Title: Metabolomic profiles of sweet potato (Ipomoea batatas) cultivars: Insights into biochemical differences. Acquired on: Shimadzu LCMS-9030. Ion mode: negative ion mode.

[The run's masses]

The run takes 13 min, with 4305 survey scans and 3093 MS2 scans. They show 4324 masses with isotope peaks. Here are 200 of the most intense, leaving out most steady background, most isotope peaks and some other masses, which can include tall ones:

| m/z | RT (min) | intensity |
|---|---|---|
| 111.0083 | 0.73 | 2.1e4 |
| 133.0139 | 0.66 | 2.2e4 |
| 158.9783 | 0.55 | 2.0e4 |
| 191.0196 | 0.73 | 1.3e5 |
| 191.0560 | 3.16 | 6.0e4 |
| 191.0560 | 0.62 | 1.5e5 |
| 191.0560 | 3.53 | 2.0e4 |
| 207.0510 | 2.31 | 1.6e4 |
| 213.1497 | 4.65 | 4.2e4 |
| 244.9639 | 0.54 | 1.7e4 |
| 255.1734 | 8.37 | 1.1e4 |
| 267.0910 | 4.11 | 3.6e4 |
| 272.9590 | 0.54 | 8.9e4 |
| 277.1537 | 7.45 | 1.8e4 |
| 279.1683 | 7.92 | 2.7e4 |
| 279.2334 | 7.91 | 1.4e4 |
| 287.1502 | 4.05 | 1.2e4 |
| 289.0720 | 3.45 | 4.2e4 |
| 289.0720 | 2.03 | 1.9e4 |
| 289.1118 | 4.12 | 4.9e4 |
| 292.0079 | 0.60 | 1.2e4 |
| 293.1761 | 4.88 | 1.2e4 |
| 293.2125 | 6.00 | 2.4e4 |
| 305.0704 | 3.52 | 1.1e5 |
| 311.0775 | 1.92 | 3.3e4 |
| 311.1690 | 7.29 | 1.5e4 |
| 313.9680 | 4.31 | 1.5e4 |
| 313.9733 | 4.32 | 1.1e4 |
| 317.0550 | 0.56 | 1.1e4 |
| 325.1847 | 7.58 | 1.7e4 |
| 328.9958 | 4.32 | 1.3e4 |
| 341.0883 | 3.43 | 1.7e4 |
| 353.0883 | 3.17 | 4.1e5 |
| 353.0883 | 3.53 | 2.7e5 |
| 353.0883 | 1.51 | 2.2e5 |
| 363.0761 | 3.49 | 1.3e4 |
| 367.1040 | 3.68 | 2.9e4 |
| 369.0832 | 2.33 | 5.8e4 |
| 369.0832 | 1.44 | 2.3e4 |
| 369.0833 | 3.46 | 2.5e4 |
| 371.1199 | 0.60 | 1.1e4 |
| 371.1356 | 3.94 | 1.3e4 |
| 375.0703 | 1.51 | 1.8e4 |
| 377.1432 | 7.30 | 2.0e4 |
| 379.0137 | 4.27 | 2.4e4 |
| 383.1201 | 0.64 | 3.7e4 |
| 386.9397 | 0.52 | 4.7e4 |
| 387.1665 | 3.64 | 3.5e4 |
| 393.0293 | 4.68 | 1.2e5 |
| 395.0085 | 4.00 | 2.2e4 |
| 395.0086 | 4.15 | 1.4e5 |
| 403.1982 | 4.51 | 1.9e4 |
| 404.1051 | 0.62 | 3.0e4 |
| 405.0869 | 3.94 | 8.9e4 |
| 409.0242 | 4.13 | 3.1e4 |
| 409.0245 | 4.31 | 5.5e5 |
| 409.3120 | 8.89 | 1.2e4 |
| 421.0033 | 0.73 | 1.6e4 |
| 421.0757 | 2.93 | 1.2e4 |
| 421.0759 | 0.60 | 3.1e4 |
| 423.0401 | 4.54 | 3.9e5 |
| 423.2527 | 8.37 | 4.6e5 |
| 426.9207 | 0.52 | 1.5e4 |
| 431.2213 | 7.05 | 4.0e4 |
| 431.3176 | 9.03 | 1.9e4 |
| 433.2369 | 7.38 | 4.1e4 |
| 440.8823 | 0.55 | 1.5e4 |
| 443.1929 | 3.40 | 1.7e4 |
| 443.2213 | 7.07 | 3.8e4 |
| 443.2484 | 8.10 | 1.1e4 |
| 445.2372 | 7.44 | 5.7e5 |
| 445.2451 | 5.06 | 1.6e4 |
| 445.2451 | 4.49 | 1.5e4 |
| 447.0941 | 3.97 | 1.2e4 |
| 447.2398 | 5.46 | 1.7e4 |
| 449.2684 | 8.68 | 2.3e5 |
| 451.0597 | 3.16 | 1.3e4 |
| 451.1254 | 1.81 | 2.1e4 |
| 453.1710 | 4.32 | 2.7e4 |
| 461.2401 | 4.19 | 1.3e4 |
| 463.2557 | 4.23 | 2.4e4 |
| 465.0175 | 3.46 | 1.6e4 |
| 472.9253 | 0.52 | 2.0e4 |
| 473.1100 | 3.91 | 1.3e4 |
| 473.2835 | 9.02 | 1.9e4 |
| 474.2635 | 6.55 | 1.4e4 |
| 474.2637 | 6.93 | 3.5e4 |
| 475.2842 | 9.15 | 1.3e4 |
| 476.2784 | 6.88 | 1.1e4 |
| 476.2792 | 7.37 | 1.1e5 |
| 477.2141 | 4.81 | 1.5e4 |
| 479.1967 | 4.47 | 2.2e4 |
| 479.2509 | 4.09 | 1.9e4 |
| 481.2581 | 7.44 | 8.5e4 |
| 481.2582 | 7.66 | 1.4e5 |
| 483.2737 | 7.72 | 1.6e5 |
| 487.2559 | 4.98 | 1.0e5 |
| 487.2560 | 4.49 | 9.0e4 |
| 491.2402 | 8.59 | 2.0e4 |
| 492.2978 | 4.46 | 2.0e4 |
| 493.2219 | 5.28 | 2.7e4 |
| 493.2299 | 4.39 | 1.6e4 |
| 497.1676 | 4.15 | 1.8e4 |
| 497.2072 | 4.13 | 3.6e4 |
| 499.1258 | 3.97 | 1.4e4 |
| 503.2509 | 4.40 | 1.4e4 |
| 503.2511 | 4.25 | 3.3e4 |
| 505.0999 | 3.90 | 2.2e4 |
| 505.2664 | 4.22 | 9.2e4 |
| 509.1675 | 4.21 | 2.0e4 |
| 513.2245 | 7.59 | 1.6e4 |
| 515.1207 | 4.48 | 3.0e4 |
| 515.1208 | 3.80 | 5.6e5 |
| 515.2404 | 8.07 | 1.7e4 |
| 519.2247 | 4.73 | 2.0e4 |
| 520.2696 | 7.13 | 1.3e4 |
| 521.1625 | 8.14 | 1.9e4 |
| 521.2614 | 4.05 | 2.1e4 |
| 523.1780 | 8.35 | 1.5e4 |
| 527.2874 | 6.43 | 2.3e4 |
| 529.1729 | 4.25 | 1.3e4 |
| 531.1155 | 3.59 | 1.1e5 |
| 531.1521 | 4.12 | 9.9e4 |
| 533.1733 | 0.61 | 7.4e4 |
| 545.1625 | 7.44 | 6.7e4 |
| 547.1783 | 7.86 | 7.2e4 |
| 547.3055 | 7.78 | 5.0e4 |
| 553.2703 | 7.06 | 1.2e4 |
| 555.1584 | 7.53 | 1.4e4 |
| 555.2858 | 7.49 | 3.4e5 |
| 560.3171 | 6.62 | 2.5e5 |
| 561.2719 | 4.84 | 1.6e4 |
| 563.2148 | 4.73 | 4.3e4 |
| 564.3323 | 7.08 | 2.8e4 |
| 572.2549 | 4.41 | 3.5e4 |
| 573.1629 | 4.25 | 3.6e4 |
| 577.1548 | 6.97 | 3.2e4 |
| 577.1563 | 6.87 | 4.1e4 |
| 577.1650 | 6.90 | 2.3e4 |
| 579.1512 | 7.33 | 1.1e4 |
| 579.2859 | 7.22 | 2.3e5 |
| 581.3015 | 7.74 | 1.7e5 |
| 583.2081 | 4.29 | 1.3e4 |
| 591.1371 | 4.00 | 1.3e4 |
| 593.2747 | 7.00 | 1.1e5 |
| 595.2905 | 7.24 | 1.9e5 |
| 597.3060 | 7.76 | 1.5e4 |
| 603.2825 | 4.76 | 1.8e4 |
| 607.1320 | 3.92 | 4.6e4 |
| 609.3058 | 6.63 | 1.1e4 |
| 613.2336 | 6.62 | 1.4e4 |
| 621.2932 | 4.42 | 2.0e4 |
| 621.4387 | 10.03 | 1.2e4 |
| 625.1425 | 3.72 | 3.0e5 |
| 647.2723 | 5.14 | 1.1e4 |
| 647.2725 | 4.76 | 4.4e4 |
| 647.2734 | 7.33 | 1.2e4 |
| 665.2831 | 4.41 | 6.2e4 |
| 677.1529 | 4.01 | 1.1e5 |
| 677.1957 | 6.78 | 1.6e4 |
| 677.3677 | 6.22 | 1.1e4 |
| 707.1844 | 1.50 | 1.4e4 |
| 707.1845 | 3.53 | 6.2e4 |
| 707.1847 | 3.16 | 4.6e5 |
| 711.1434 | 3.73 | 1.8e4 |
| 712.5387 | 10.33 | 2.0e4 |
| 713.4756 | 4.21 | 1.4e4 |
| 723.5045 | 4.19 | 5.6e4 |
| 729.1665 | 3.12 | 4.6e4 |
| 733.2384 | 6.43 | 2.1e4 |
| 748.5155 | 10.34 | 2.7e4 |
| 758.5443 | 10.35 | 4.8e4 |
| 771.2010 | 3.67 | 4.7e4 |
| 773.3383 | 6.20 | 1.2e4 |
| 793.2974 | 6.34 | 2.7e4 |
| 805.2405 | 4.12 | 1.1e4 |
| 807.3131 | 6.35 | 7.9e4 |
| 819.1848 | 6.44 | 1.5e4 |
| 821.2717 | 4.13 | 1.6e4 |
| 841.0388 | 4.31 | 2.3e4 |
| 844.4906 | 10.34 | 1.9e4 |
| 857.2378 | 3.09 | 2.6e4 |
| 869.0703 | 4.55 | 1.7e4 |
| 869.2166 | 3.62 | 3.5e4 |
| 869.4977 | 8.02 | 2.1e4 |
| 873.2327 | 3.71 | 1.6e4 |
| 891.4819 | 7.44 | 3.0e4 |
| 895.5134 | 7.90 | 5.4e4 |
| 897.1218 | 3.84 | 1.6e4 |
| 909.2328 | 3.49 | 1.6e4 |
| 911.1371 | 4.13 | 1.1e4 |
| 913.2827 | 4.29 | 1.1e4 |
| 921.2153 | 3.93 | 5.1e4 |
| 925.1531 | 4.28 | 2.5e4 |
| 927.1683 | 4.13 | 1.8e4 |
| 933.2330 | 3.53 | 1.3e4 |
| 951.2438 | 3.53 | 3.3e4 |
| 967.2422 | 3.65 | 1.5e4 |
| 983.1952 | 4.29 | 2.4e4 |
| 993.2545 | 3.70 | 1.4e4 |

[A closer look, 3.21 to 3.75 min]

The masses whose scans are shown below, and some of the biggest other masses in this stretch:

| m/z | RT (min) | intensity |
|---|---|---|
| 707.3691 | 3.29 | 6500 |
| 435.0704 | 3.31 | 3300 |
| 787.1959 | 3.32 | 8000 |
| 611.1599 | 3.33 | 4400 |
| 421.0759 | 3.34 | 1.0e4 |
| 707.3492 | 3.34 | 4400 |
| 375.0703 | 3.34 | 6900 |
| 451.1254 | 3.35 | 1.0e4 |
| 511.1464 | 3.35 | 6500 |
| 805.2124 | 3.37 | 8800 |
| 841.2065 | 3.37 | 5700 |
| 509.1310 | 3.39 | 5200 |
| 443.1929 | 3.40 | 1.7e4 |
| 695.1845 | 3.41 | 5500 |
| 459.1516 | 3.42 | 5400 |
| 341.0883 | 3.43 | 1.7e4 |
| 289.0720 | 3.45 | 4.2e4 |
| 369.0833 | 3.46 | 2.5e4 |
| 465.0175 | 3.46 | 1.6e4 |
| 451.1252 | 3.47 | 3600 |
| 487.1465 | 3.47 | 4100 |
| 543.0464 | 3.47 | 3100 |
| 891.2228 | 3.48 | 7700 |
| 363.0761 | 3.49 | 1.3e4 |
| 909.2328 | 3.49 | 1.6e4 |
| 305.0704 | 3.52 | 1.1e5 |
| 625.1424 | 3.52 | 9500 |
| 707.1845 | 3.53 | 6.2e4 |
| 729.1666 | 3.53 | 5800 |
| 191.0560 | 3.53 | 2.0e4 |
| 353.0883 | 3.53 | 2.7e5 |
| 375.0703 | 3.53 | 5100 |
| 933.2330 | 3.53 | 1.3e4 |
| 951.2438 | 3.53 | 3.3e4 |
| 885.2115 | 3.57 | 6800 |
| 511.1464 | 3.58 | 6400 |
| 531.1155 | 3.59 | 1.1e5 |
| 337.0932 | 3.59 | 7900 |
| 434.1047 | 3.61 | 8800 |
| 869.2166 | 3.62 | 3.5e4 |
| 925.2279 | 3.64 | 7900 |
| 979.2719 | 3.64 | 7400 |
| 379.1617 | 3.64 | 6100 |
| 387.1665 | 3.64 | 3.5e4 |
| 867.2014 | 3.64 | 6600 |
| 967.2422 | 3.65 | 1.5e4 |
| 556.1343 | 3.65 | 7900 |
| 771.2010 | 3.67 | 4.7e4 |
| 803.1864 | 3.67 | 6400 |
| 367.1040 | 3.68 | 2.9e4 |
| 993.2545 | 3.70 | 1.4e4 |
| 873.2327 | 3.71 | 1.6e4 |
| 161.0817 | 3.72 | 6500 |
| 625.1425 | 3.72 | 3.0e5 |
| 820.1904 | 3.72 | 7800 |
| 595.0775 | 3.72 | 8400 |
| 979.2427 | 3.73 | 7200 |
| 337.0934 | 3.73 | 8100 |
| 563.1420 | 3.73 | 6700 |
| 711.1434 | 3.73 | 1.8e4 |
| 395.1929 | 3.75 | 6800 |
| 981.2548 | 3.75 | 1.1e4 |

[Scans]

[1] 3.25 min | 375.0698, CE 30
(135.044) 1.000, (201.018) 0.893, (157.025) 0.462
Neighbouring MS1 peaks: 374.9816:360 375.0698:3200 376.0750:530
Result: Ion formula C16H16NaO9-; adduct and structure open. This ion alone may not settle the call.

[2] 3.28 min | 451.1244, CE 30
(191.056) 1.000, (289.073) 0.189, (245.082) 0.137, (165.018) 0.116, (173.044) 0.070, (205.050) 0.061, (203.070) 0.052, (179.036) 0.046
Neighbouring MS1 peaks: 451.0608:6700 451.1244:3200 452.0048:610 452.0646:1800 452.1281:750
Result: Likely formula C21H24O11 ([M-H]-, ion C21H23O11-). Likely class: Flavonoids. The spectrum may be mixed.
Annotated peaks: 245.082 C14H13O4-; 205.050 C11H9O4-; 191.056 C7H11O6-; 173.044 C7H9O5-
Chance of each structure for C21H24O11 [M-H]-: Catechin 7-O-glucopyranoside, OCC1OC(Oc2cc(O)c3c(c2)OC(c2ccc(O)c(O)c2)C(O)C3)C(O)C(O)C1O: 22%; Catechin-5-O-glucoside, OCC1OC(Oc2cc(O)cc3c2CC(O)C(c2ccc(O)c(O)c2)O3)C(O)C(O)C1O: 10%; Catechin 3-O-glucose, OCC1OC(OC2Cc3c(O)cc(O)cc3OC2c2ccc(O)c(O)c2)C(O)C(O)C1O: 3%; Catechin 3'-glucoside, OCC1OC(Oc2cc(C3Oc4cc(O)cc(O)c4CC3O)ccc2O)C(O)C(O)C1O: 3%; not listed: 62%

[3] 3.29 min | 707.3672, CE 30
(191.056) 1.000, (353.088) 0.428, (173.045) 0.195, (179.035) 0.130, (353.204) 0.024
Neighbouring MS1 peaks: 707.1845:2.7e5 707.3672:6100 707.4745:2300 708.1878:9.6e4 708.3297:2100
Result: Ranked ion formulas (unconfirmed): C38H51N4O9-, score 0.10. The spectrum may be mixed.

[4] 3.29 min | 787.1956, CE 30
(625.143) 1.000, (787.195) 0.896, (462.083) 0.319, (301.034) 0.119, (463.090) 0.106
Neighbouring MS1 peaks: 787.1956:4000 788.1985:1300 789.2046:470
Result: Likely formula C33H40O22 ([M-H]-, ion C33H39O22-).

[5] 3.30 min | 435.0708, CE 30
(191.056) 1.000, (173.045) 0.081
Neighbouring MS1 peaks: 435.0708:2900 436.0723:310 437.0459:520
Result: Best ion formula, uncertain: C17H20ClO11-. This ion alone may not settle the call.
Annotated peaks: 191.056 C7H11O6-; 173.045 C7H9O5-

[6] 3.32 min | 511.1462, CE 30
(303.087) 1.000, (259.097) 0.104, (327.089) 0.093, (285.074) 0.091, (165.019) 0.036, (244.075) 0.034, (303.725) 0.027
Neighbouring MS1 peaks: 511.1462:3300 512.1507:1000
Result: Ion formula C23H27O13-; adduct and structure open. Likely class: Flavonoids.
Annotated peaks: 303.087 C16H15O6-; 259.097 C15H15O4-

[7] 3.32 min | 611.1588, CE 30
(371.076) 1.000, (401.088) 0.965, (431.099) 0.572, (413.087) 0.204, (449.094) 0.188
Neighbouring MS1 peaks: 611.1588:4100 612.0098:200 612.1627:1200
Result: Ranked ion formulas (unconfirmed): C22H31N2O18-, score 0.56. If right, neutral C22H32N2O18, [M-H]-. Assuming C22H31N2O18-: fragment formulas: 449.094 C17H21O14-, 413.087 C21H17O9-, 371.076 C19H15O8-.

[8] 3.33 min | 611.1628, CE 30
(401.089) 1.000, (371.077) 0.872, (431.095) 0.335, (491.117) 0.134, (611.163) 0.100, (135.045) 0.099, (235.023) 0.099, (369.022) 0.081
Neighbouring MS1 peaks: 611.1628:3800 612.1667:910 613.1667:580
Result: Likely formula C27H32O16 ([M-H]-, ion C27H31O16-).

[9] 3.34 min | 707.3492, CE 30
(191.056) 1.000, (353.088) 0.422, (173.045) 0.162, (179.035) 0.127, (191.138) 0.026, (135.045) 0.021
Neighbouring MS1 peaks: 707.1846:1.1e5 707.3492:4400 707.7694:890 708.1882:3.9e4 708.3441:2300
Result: By mass alone: 173.045 C7H9O5-. Ranked ion formulas (unconfirmed): C37H55O11S-, score 0.10. The spectrum may be mixed.

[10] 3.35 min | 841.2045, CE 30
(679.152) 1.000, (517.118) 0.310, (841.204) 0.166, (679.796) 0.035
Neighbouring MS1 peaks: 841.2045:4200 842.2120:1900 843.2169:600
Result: Likely formula C36H42O23 ([M-H]-, ion C36H41O23-).
Annotated peaks: 841.204 precursor; 679.152 C30H31O18-; 517.118 C21H25O15-

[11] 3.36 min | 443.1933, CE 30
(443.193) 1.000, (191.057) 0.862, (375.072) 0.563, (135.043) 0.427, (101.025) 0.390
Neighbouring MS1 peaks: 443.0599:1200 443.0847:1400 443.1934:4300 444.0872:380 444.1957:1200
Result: Best ion formula, uncertain: C21H31O10-.
Annotated peaks: 443.193 precursor; 191.057 C7H11O6-; 101.025 C4H5O3-

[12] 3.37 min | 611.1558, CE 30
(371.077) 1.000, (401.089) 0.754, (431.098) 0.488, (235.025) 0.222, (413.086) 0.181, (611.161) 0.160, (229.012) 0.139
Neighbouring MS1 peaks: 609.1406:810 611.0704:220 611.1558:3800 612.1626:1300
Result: Ranked ion formulas (unconfirmed): C27H32O14P-, score 0.63. If right, neutral C27H33O14P, [M-H]-. Assuming C27H32O14P-: peaks explained: 431.098 C21H19O10-, 401.089 C20H17O9-, 371.077 C19H15O8-, 235.025 C11H7O6-, 229.012 C5H10O8P-.

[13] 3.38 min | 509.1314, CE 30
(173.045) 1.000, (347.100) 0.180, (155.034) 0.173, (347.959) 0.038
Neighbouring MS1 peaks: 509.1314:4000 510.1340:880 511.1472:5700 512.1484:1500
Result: Likely formula C23H26O13 ([M-H]-, ion C23H25O13-). Likely class: Organooxygen compounds.
Annotated peaks: 173.045 C7H9O5-; 155.034 C7H7O4-

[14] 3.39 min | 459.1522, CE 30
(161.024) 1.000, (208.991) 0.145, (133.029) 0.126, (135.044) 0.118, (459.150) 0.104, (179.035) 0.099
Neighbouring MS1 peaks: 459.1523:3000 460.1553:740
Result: [M-H]- of C20H28O12; a weak lead is CC(O)(CO)C(O)COC1OC(COC(=O)C=Cc2ccc(O)c(O)c2)C(O)C(O)C1O or something close to it. Likely class: Fatty Acyls.
Annotated peaks: 459.150 precursor; 179.035 C9H7O4-; 161.024 C9H5O3-; 135.044 C8H7O2-; 133.029 C8H5O2-

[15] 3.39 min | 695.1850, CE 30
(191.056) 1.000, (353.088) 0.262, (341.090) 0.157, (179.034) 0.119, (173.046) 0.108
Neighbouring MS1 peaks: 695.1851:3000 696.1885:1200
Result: Likely formula C31H36O18 ([M-H]-, ion C31H35O18-).
Annotated peaks: 353.088 C16H17O9-; 191.056 C7H11O6-; 179.034 C9H7O4-; 173.046 C7H9O5-

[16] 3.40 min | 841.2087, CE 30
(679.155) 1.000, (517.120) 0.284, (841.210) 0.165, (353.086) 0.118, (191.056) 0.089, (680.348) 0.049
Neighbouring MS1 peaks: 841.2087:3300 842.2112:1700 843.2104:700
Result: Best ion formula, uncertain: C36H41O23-. A better scan would help confirm this.

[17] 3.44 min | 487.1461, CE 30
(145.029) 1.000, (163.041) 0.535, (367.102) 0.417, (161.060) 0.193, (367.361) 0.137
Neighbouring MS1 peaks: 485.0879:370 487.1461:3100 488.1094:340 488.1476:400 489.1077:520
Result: Ion formula C21H27O13-; adduct and structure open.
Annotated peaks: 367.102 C17H19O9-; 163.041 C9H7O3-; 161.060 C10H9O2-; 145.029 C9H5O2-
Chance of each structure for C20H26O11 [M+HCOO]-: Regaloside B, CC(=O)OCC(COC(=O)C=Cc1ccc(O)cc1)OC1OC(CO)C(O)C(O)C1O: 28%; not listed: 72%

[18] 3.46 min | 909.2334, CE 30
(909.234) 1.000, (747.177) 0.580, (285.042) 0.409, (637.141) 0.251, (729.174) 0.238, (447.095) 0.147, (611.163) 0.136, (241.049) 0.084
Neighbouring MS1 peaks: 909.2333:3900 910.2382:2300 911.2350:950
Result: Likely formula C40H46O24 ([M-H]-, ion C40H45O24-).
Annotated peaks: 909.234 precursor; 747.177 C34H35O19-; 729.174 C27H37O23-; 637.141 C28H29O17-; 611.163 C27H31O16-

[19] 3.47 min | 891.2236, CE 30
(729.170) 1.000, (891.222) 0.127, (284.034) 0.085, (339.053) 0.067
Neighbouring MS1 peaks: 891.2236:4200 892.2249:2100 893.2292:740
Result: Best ion formula, uncertain: C40H43O23-. This ion alone may not settle the call.

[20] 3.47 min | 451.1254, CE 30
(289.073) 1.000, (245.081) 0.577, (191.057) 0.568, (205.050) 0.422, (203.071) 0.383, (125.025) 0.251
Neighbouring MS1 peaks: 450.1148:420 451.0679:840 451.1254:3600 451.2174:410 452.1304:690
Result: Ion formula C21H23O11-; adduct and structure open.
Annotated peaks: 245.081 C14H13O4-; 205.050 C11H9O4-; 203.071 C12H11O3-; 191.057 C7H11O6-; 125.025 C6H5O3-

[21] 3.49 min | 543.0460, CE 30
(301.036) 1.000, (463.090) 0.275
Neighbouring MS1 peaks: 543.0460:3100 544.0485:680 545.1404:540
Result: Best ion formula, uncertain: C21H19O15S-. A better scan would help confirm this.

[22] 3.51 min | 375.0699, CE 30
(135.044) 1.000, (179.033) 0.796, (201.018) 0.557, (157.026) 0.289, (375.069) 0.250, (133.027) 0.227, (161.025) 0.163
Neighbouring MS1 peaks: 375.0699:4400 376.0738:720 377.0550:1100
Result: [M+Na-2H]- of C16H18O9, probably Chlorogenic Acid, O=C(C=Cc1ccc(O)c(O)c1)OC1CC(O)(C(=O)O)CC(O)C1O. Likely class: Cinnamic acids and derivatives. This ion alone may not settle the call.
Annotated peaks: 375.069 precursor; 161.025 C9H5O3-; 157.026 C8H6NaO2-; 135.044 C8H7O2-; 133.027 C6H6NaO2-

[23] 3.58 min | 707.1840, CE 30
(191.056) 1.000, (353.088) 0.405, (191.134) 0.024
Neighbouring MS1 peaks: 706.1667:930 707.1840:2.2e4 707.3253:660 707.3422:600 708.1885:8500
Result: Appears at about the same time as scan 22, and the two masses fit one molecule, C16H18O9, as [M+Na-2H]- there and [2M-H]- here. So this ion is probably C32H35O18-.
Annotated peaks: 353.088 C16H17O9-; 191.056 C7H11O6-

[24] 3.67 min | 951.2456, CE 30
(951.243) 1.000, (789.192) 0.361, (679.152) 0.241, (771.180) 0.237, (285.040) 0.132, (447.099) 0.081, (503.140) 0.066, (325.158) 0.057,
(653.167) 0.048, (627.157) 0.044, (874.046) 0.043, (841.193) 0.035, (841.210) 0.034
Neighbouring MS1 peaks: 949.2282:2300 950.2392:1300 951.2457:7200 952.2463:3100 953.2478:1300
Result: Best ion formula, uncertain: C42H47O25-.
Annotated peaks: 951.243 precursor; 771.180 C29H39O24-; 679.152 C30H31O18-; 627.157 C27H31O17-; 503.140 C21H27O14-; 447.099 C14H23O16-; 325.158 C24H21O-; 285.040 C15H9O6-

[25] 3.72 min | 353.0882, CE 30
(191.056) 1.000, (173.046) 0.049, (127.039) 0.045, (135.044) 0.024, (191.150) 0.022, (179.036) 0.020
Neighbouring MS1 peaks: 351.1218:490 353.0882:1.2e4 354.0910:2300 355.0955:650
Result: This mass peaks at the same time as that of scan 22, and the two masses fit one molecule, C16H18O9, as [M+Na-2H]- there and [M-H]- here. Level 2: Chlorogenic Acid | C16H18O9 | [M-H]- | O=C(C=Cc1ccc(O)c(O)c1)OC1CC(O)(C(=O)O)CC(O)C1O Alternative with the same formula: 1-Caffeoylquinic acid (O=C(C=Cc1ccc(O)c(O)c1)OC1(C(=O)O)CC(O)C(O)C(O)C1). Belongs to Organic oxygen compounds > Organooxygen compounds.
Annotated peaks: 191.056 C7H11O6-; 173.046 C7H9O5-; 135.044 C8H7O2-; 127.039 C6H7O3-

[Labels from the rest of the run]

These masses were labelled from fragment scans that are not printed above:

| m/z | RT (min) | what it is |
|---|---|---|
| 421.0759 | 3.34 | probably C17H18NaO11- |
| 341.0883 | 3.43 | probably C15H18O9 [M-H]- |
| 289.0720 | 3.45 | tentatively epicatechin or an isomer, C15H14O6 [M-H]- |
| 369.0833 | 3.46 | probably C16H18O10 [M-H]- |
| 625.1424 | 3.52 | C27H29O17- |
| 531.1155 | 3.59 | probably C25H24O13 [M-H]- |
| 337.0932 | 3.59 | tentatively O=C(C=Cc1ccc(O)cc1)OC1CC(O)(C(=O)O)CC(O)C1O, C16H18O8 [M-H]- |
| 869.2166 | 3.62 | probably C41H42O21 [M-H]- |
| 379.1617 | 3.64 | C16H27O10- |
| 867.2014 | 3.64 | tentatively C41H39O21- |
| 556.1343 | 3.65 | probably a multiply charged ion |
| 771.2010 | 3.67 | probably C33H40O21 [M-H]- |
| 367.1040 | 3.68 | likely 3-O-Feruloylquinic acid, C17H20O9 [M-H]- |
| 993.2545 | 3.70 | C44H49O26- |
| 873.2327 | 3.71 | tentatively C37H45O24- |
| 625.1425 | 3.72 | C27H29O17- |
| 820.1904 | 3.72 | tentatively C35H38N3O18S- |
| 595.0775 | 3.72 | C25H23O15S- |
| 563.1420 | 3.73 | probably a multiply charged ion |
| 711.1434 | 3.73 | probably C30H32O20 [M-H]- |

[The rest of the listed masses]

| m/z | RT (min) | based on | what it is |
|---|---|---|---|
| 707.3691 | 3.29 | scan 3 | unlabelled |
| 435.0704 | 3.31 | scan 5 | tentatively C17H20ClO11- |
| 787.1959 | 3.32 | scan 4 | probably C33H40O22 [M-H]- |
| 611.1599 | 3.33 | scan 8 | probably C27H32O16 [M-H]- |
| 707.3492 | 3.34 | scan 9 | unlabelled |
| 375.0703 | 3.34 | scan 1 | probably C16H16NaO9- |
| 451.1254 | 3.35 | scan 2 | probably C21H24O11 [M-H]- (the spectrum may be mixed) |
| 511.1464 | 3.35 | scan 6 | C23H27O13- |
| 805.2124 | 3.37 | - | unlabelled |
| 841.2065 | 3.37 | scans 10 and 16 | probably C36H42O23 [M-H]- |
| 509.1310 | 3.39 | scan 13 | probably C23H26O13 [M-H]- |
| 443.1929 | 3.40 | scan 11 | tentatively C21H31O10- |
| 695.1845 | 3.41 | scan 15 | probably C31H36O18 [M-H]- |
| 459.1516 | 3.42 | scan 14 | tentatively CC(O)(CO)C(O)COC1OC(COC(=O)C=Cc2ccc(O)c(O)c2)C(O)C(O)C1O or an isomer, C20H28O12 [M-H]- |
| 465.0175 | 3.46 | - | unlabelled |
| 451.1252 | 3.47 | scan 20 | C21H23O11- |
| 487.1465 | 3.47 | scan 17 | C21H27O13- |
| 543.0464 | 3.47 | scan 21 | tentatively C21H19O15S- |
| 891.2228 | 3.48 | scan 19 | tentatively C40H43O23- |
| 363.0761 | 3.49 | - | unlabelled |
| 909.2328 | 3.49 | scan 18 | probably C40H46O24 [M-H]- |
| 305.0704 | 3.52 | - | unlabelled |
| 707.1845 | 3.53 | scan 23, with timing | probably [2M-H]- of the molecule that gives 353.0883 (putatively Chlorogenic Acid or an isomer) |
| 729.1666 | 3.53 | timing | probably [2M+Na-2H]- of the molecule that gives 353.0883 (putatively Chlorogenic Acid or an isomer) |
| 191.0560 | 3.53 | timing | probably an in-source fragment of the molecule that gives 353.0883 (putatively Chlorogenic Acid or an isomer) |
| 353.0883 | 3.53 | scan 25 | putatively Chlorogenic Acid or an isomer, C16H18O9 [M-H]- |
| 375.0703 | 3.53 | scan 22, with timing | probably [M+Na-2H]- of the molecule that gives 353.0883 (putatively Chlorogenic Acid or an isomer) |
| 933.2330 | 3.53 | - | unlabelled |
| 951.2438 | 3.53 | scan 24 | tentatively C42H47O25- |
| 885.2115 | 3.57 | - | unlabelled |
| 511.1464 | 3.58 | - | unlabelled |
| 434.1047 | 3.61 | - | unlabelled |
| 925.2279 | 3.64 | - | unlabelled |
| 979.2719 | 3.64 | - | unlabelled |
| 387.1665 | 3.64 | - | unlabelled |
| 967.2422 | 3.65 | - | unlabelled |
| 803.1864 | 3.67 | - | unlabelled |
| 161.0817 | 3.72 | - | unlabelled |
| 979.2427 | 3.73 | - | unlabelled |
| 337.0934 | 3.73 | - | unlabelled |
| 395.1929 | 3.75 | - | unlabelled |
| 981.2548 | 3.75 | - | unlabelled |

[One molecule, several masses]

- At 3.53 min, 5 masses probably come from one molecule, putatively Chlorogenic Acid or an isomer (C16H18O9): 353.0883 [M-H]-, 375.0703 [M+Na-2H]-, 707.1845 [2M-H]-, 729.1666 [2M+Na-2H]- and 191.0560 fragment.